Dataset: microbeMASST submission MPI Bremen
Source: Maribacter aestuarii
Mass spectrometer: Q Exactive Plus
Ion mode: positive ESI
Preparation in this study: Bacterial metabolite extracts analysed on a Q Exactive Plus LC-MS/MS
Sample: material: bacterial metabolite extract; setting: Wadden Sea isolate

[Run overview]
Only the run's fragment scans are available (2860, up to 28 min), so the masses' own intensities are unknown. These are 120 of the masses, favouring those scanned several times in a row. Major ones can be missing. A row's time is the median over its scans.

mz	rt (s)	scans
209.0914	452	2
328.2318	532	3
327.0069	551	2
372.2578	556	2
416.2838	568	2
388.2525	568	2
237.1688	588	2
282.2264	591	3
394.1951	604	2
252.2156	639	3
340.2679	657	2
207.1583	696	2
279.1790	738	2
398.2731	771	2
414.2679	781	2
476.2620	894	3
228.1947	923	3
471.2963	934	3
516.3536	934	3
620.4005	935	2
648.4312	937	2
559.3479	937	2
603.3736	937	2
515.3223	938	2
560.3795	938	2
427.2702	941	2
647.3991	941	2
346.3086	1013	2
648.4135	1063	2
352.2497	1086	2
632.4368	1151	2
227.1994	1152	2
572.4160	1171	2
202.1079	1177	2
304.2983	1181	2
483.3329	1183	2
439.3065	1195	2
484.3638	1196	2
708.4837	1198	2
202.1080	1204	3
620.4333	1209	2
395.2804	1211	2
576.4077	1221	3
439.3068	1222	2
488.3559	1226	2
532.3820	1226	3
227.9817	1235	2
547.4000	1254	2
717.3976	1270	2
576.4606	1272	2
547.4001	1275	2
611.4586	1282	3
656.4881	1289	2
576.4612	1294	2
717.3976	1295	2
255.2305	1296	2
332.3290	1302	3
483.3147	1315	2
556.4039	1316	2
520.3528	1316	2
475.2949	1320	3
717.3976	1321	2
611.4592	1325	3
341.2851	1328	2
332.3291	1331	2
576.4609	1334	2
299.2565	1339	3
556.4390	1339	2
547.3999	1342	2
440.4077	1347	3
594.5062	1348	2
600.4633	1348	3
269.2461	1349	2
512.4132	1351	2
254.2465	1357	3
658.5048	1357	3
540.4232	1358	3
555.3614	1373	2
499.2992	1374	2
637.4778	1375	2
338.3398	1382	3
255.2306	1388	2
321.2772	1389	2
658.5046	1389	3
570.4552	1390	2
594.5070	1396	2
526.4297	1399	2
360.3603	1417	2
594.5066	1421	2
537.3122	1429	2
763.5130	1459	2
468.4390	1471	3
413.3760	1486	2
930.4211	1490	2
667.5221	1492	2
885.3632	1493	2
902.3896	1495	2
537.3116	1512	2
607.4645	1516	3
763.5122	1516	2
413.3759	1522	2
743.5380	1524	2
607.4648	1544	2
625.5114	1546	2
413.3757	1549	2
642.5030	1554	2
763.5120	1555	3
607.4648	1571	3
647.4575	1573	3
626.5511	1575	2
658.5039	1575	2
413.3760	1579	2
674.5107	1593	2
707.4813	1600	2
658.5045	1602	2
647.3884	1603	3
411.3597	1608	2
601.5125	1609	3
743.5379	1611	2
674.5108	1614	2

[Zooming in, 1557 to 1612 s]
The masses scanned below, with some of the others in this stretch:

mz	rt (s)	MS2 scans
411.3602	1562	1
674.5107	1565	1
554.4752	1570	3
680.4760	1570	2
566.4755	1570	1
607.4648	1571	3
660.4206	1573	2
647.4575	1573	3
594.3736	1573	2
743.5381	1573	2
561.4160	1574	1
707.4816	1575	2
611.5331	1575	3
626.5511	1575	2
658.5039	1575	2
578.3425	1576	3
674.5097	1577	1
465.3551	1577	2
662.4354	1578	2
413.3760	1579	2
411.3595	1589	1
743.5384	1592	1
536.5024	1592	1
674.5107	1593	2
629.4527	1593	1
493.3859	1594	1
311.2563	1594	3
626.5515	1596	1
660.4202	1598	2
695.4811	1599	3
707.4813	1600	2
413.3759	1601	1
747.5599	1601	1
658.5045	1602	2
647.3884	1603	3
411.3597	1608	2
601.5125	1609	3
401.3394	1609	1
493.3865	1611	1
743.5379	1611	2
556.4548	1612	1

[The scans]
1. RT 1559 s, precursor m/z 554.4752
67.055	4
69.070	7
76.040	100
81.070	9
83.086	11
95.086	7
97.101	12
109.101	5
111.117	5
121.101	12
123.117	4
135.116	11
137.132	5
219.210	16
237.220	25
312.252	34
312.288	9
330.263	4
Composition C33H64NO5+; not identified further. Confidence 1.00. Likely class: Carboxylic acids and derivatives.
Annotated peaks:
67.055 = C5H7+
69.070 = C5H9+
76.040 = C2H6NO2+
81.070 = C6H9+
83.086 = C6H11+
95.086 = C7H11+
97.101 = C7H13+
109.101 = C8H13+
111.117 = C8H15+
121.101 = C9H13+
135.116 = C10H15+
137.132 = C10H17+
219.210 = C16H27+
237.220 = C16H29O+
312.252 = C18H34NO3+
312.288 = C19H38NO2+

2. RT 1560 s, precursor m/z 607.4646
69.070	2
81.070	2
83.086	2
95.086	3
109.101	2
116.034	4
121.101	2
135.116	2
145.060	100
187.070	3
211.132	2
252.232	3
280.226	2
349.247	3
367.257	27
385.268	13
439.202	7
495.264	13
Composition C35H63N2O6+; not identified further. Another ion of the same compound would help confirm this. Confidence 0.94.
Annotated peaks:
116.034 = C4H6NO3+
145.060 = C5H9N2O3+
385.268 = C20H37N2O5+

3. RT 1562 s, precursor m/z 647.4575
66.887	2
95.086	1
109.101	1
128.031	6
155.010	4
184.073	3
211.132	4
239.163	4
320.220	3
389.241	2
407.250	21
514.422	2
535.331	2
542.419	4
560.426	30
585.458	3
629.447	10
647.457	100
Ion C35H64N2NaO7+, likely [M+Na]+ of C35H64N2O7; structure open. Confidence 0.95. Likely class: Carboxylic acids and derivatives.
Chance of each structure for C35H64N2O7 [M+Na]+:
CCCCC=CCCCCCCCC(=O)OC(CCCCCCCC)CCCCCCC(=O)NCC(=O)NC(CO)C(=O)O, p=17%
CC(C)CCCCCCCC=CCCC(=O)OC(CCCCCCCCCC(C)C)CC(=O)NCC(=O)NC(CO)C(=O)O (in silico), p=9%
CCCCCC=CCCCCCCCC(=O)OC(CCCCCCC)CCCCCCC(=O)NCC(=O)NC(CO)C(=O)O, p=5%
other, p=69%
Annotated peaks:
95.086 = C7H11+
109.101 = C8H13+
128.031 = C3H7NNaO3+
211.132 = C12H19O3+
239.163 = C14H23O3+
320.220 = C17H31NNaO3+
389.241 = C20H34N2NaO4+
407.250 = C20H36N2NaO5+
514.422 = C31H57NNaO3+
542.419 = C34H56NO4+
560.426 = C32H59NNaO5+ (loss of C3H5NO2)
629.447 = C35H62N2NaO6+ (loss of H2O)
647.457 = C35H64N2NaO7+ (precursor)

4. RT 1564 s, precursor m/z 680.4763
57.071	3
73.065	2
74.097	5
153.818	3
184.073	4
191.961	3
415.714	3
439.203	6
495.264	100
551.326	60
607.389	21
Tentative composition C42H67NO4P+.

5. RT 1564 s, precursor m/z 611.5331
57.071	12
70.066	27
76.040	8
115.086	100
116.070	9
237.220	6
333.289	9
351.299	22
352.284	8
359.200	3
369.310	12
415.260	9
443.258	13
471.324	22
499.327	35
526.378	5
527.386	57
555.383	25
[M+H]+ of C36H70N2O5; a weak lead is 5-amino-2-(9-undecanoyloxyicosanoylamino)pentanoic acid, CCCCCCCCCCCC(CCCCCCCC(=O)NC(CCCN)C(=O)O)OC(=O)CCCCCCCCCC or something close to it. Confidence 0.52. Likely class: Carboxylic acids and derivatives.
Annotated peaks:
57.071 = C4H9+
70.066 = C4H8N+
76.040 = C2H6NO2+
115.086 = C5H11N2O+
116.070 = C5H10NO2+
237.220 = C16H29O+
333.289 = C21H37N2O+
351.299 = C21H39N2O2+
352.284 = C21H38NO3+
369.310 = C21H41N2O3+

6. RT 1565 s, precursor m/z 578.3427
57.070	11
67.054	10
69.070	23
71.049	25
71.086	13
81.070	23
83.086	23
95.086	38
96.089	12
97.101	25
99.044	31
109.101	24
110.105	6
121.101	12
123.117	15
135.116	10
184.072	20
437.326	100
Composition C28H53NO9P+; not identified further. Confidence 0.98.
Annotated peaks:
57.070 = C4H9+
67.054 = C5H7+
69.070 = C5H9+
71.049 = C4H7O+
71.086 = C5H11+
81.070 = C6H9+
83.086 = C6H11+
95.086 = C7H11+
97.101 = C7H13+
99.044 = C5H7O2+
109.101 = C8H13+
121.101 = C9H13+
135.116 = C10H15+
437.326 = C26H45O5+

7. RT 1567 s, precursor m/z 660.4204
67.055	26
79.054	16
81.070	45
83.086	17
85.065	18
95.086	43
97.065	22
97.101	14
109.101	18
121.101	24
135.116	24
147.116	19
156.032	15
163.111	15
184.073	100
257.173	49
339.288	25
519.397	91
Tentative composition C34H63NO9P+. Confidence 0.67.
Annotated peaks:
67.055 = C5H7+
79.054 = C6H7+
81.070 = C6H9+
83.086 = C6H11+
85.065 = C5H9O+
95.086 = C7H11+
97.065 = C6H9O+
97.101 = C7H13+
109.101 = C8H13+
121.101 = C9H13+
135.116 = C10H15+
147.116 = C11H15+
163.111 = C11H15O+
184.073 = C5H15NO4P+
339.288 = C21H39O3+
519.397 = C32H56O3P+

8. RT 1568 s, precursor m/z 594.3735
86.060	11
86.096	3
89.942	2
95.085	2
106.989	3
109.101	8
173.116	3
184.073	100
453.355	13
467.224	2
Composition C29H57NO9P+; not identified further. Confidence 1.00.
Annotated peaks:
86.060 = C4H8NO+
109.101 = C8H13+
184.073 = C5H15NO4P+
453.355 = C27H49O5+

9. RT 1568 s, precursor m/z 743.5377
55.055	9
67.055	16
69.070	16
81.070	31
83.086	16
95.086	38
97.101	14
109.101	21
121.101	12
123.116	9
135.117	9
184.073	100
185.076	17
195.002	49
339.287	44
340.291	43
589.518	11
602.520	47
Tentative composition C41H77NO8P+. The selected precursor is its M+1 isotope peak. Confidence 0.80.

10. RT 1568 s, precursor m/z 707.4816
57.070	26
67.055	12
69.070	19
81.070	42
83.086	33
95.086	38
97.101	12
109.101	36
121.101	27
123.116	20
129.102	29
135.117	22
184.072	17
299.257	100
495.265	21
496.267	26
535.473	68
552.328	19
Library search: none. No confident formula. Low-mass fragments fit 135.117 C10H15+, 129.102 C6H13N2O+, 121.101 C9H13+, 109.101 C8H13+, 97.101 C7H13+, 95.086 C7H11+, 83.086 C6H11+, 81.070 C6H9+, 69.070 C5H9+, 67.055 C5H7+.

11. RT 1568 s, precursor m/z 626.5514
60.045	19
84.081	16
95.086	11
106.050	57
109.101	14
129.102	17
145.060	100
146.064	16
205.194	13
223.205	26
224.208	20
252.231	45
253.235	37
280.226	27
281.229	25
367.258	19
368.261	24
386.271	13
[M+H]+ of C37H72N2O5; a weak lead is CCCCCCCCCCCCCCCC(=O)OC(CCCCCCCC)CCCCCCC(=O)NC(CCCN)C(=O)O or something close to it. The selected precursor is its M+1 isotope peak. Confidence 0.52.

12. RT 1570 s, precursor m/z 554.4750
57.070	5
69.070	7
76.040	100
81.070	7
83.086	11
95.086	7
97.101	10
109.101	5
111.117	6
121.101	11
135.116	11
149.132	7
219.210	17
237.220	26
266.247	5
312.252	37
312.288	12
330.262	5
Ion C33H64NO5+, likely [M+H]+ of C33H63NO5; structure open. Confidence 1.00. Likely class: Carboxylic acids and derivatives.
Chance of each structure for C33H63NO5 [M+H]+:
Topostin B-553, CCCCCCCCCCCCCC(CC(=O)NCC(=O)O)OC(=O)CCCCCCCCCCCC(C)C, p=15%
CC(C)CCCCCCCCCCCC(=O)OC(CCCCCCCCCCC(C)C)CC(=O)NCC(=O)O, p=12%
other, p=73%
Annotated peaks:
57.070 = C4H9+
69.070 = C5H9+
76.040 = C2H6NO2+
81.070 = C6H9+
83.086 = C6H11+
95.086 = C7H11+
97.101 = C7H13+
109.101 = C8H13+
111.117 = C8H15+
121.101 = C9H13+
135.116 = C10H15+
149.132 = C11H17+
219.210 = C16H27+
237.220 = C16H29O+
266.247 = C17H32NO+
312.288 = C19H38NO2+

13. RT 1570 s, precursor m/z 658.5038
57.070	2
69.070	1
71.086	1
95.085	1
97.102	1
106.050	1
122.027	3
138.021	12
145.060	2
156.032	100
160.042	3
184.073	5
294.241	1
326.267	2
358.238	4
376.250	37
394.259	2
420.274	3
Tentative composition C36H69N2O8+. The selected precursor is its M+1 isotope peak. Confidence 0.64.

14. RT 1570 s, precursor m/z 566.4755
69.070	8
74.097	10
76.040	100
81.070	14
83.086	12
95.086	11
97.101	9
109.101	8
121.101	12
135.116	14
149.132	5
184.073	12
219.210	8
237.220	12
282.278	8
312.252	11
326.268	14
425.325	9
Ion C34H64NO5+, likely [M+H]+ of C34H63NO5; structure open. Confidence 0.97.
Chance of each structure for C34H63NO5 [M+H]+:
CC(C)CCCCCCCC=CCCC(=O)OC(CCCCCCCCCCCC(C)C)CC(=O)NCC(=O)O, p=21%
CCCCCC=CCCCCCCCC(=O)OC(CCCCCCCC)CCCCCCCC(=O)NCC(=O)O, p=7%
2-[8-[(Z)-hexadec-9-enoyl]oxyhexadecanoylamino]acetic acid, CCCCCCC=CCCCCCCCC(=O)OC(CCCCCCCC)CCCCCCC(=O)NCC(=O)O, p=3%
other, p=69%
Annotated peaks:
69.070 = C5H9+
74.097 = C4H12N+
76.040 = C2H6NO2+
81.070 = C6H9+
83.086 = C6H11+
95.086 = C7H11+
97.101 = C7H13+
109.101 = C8H13+
121.101 = C9H13+
135.116 = C10H15+
149.132 = C11H17+
219.210 = C16H27+
237.220 = C16H29O+
282.278 = C18H36NO+
312.252 = C18H34NO3+
326.268 = C19H36NO3+
425.325 = C25H45O5+

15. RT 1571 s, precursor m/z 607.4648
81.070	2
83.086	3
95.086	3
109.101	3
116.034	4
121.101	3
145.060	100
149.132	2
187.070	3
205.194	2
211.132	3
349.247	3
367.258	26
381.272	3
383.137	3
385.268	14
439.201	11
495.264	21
Composition C35H63N2O6+; not identified further. Another ion of the same compound would help confirm this. Confidence 0.96.
Annotated peaks:
116.034 = C4H6NO3+
145.060 = C5H9N2O3+
367.258 = C20H35N2O4+

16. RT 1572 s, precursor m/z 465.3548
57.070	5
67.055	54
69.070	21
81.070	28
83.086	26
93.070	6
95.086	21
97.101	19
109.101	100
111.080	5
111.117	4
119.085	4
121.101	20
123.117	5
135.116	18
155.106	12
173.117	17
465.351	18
Tentative composition C28H49O5+. May be an in-source fragment. Confidence 0.72.
Annotated peaks:
57.070 = C4H9+
67.055 = C5H7+
69.070 = C5H9+
81.070 = C6H9+
83.086 = C6H11+
93.070 = C7H9+
95.086 = C7H11+
97.101 = C7H13+
109.101 = C8H13+
111.080 = C7H11O+
111.117 = C8H15+
119.085 = C9H11+
121.101 = C9H13+
135.116 = C10H15+
155.106 = C9H15O2+
173.117 = C9H17O3+

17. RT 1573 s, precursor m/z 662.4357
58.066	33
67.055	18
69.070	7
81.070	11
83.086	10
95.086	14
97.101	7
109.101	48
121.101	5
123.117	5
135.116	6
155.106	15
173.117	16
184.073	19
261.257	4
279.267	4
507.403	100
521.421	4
Composition C36H65KNO7+; not identified further. Another ion of the same compound would help confirm this. Confidence 0.95.
Annotated peaks:
58.066 = C3H8N+
67.055 = C5H7+
69.070 = C5H9+
81.070 = C6H9+
83.086 = C6H11+
95.086 = C7H11+
97.101 = C7H13+
109.101 = C8H13+
121.101 = C9H13+
135.116 = C10H15+
155.106 = C9H15O2+
173.117 = C9H17O3+
507.403 = C31H55O5+

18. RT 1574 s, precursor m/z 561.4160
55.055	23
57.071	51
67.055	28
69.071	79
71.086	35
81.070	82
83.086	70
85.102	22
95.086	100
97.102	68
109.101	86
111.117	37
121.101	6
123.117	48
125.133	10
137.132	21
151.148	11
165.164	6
Composition C31H61O6S+; not identified further. Another ion of the same compound would help confirm this. Confidence 0.91.
Annotated peaks:
55.055 = C4H7+
57.071 = C4H9+
67.055 = C5H7+
69.071 = C5H9+
71.086 = C5H11+
81.070 = C6H9+
83.086 = C6H11+
85.102 = C6H13+
95.086 = C7H11+
97.102 = C7H13+
109.101 = C8H13+
111.117 = C8H15+
121.101 = C9H13+
125.133 = C9H17+
137.132 = C10H17+
151.148 = C11H19+
165.164 = C12H21+

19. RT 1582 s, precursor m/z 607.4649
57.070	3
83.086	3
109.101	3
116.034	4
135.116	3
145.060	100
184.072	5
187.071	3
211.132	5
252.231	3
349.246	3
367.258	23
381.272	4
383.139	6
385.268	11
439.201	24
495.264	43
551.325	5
Composition C35H63N2O6+; not identified further. Another ion of the same compound would help confirm this. Confidence 0.96.
Annotated peaks:
145.060 = C5H9N2O3+
211.132 = C12H19O3+
367.258 = C20H35N2O4+
385.268 = C20H37N2O5+

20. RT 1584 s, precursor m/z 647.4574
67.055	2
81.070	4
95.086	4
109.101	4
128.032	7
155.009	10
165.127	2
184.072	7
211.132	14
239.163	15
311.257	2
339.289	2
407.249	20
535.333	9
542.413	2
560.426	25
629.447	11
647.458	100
Composition C35H64N2NaO7+; not identified further.

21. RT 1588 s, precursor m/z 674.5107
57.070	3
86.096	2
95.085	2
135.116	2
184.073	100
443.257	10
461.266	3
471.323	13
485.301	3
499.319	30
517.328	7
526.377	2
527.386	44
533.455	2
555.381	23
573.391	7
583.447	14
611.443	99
The ion is best explained as C37H73NO7P+.
Annotated peaks:
184.073 = C5H15NO4P+
471.323 = C26H48O5P+
517.328 = C27H50O7P+
527.386 = C30H56O5P+
573.391 = C31H58O7P+
583.447 = C34H64O5P+ (loss of C3H9NO2)
611.443 = C35H64O6P+

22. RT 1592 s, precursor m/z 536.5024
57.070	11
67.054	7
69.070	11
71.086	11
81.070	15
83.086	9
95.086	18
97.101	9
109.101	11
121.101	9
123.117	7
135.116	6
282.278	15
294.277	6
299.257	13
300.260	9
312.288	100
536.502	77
Composition C34H66NO3+; not identified further. This scan alone may not settle the call.

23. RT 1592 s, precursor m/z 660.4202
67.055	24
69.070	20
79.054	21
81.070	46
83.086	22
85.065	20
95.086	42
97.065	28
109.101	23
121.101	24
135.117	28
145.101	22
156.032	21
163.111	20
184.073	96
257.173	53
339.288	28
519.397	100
Tentative composition C34H63NO9P+. Confidence 0.67.
Annotated peaks:
67.055 = C5H7+
69.070 = C5H9+
79.054 = C6H7+
81.070 = C6H9+
83.086 = C6H11+
85.065 = C5H9O+
95.086 = C7H11+
97.065 = C6H9O+
109.101 = C8H13+
121.101 = C9H13+
135.117 = C10H15+
145.101 = C11H13+
163.111 = C11H15O+
184.073 = C5H15NO4P+
339.288 = C21H39O3+
519.397 = C32H56O3P+

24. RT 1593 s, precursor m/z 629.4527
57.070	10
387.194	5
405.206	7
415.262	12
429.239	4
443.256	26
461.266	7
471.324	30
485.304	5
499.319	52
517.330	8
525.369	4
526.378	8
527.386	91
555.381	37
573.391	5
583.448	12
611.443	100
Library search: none. Tentative formulas, best first: C34H65N2O6S+, score 0.13. Low-mass fragments fit 57.070 C4H9+.

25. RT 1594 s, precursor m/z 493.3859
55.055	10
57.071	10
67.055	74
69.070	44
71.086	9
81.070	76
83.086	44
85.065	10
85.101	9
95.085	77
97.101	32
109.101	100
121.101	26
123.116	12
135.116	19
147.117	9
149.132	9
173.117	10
Composition C30H53O5+; not identified further. Confidence 0.92.
Annotated peaks:
55.055 = C4H7+
57.071 = C4H9+
67.055 = C5H7+
69.070 = C5H9+
71.086 = C5H11+
81.070 = C6H9+
83.086 = C6H11+
85.065 = C5H9O+
85.101 = C6H13+
95.085 = C7H11+
97.101 = C7H13+
109.101 = C8H13+
121.101 = C9H13+
135.116 = C10H15+
147.117 = C11H15+
149.132 = C11H17+
173.117 = C9H17O3+

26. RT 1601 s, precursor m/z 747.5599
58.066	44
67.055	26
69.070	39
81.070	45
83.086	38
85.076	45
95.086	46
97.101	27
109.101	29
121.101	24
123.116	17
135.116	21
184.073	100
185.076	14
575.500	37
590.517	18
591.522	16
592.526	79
Ion C40H80N2O8P+, likely [M+NH4]+ of C40H76NO8P; structure open. Confidence 0.75.
Annotated peaks:
58.066 = C3H8N+
67.055 = C5H7+
69.070 = C5H9+
81.070 = C6H9+
83.086 = C6H11+
85.076 = C4H9N2+
95.086 = C7H11+
97.101 = C7H13+
109.101 = C8H13+
121.101 = C9H13+
135.116 = C10H15+
184.073 = C5H15NO4P+
591.522 = C33H72N2O4P+

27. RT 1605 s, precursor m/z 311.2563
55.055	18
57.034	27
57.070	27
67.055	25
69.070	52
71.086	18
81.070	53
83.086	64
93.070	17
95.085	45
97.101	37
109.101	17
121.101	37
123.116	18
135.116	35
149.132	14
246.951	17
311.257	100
Tentatively the lipid MG 16:1 (C19H36O4, [M+H-H2O]+). Confidence 0.53.
Annotated peaks:
55.055 = C4H7+
57.034 = C3H5O+
57.070 = C4H9+
67.055 = C5H7+
69.070 = C5H9+
71.086 = C5H11+
81.070 = C6H9+
83.086 = C6H11+
93.070 = C7H9+
95.085 = C7H11+
97.101 = C7H13+
109.101 = C8H13+
121.101 = C9H13+
135.116 = C10H15+
149.132 = C11H17+
311.257 = C19H35O3+ (precursor)

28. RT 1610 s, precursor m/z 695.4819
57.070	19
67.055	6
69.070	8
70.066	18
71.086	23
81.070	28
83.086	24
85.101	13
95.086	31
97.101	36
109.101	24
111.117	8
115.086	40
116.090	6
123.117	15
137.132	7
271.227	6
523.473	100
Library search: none. Tentative formulas, best first: C38H67N2O9+, score 0.10. Low-mass fragments fit 137.132 C10H17+, 115.086 C5H11N2O+, 111.117 C8H15+, 109.101 C8H13+, 97.101 C7H13+, 95.086 C7H11+, 85.101 C6H13+, 83.086 C6H11+, 81.070 C6H9+, 71.086 C5H11+, 70.066 C4H8N+.

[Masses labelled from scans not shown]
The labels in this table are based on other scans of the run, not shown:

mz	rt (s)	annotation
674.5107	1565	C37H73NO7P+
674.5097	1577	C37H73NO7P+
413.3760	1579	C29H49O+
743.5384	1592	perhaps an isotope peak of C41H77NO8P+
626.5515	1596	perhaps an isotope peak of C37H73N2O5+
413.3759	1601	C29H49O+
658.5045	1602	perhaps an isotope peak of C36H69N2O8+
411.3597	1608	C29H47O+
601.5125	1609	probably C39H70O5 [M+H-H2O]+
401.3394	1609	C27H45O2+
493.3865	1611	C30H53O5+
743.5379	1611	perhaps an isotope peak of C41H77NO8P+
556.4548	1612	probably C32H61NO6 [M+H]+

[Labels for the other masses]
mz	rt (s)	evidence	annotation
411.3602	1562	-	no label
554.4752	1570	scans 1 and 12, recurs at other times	probably C33H63NO5 [M+H]+ (perhaps background, or a peak's tail)
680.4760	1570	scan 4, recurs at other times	tentatively C42H67NO4P+ (perhaps background, or a peak's tail)
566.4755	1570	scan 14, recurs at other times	probably C34H63NO5 [M+H]+ (perhaps background, or a peak's tail)
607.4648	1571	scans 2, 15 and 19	probably C35H63N2O6+
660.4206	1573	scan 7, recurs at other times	tentatively C34H63NO9P+ (perhaps background, or a peak's tail)
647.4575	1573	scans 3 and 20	probably C35H64N2O7 [M+Na]+
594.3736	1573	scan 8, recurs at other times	C29H57NO9P+ (perhaps background, or a peak's tail)
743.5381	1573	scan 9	perhaps an isotope peak of C41H77NO8P+
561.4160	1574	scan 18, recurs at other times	probably C31H61O6S+ (perhaps background, or a peak's tail)
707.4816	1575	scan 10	no label
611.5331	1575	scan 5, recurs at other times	tentatively 5-amino-2-(9-undecanoyloxyicosanoylamino)pentanoic acid or an isomer, C36H70N2O5 [M+H]+ (perhaps background, or a peak's tail)
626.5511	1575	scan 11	perhaps an isotope peak of C37H73N2O5+
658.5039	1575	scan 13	perhaps an isotope peak of C36H69N2O8+
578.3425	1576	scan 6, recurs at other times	C28H53NO9P+ (perhaps background, or a peak's tail)
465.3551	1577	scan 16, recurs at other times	tentatively C28H49O5+ (perhaps background, or a peak's tail)
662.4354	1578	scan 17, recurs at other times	probably C36H65KNO7+ (perhaps background, or a peak's tail)
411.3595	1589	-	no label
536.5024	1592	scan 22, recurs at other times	probably C34H66NO3+ (perhaps background, or a peak's tail)
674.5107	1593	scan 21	C37H73NO7P+
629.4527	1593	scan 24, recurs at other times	no label (perhaps background, or a peak's tail)
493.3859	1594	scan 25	C30H53O5+
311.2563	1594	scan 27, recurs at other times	tentatively MG 16:1, C19H36O4 [M+H-H2O]+ (perhaps background, or a peak's tail)
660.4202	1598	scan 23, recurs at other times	tentatively C34H63NO9P+ (perhaps background, or a peak's tail)
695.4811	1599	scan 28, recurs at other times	no label (perhaps background, or a peak's tail)
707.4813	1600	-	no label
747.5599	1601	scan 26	probably C40H76NO8P [M+NH4]+
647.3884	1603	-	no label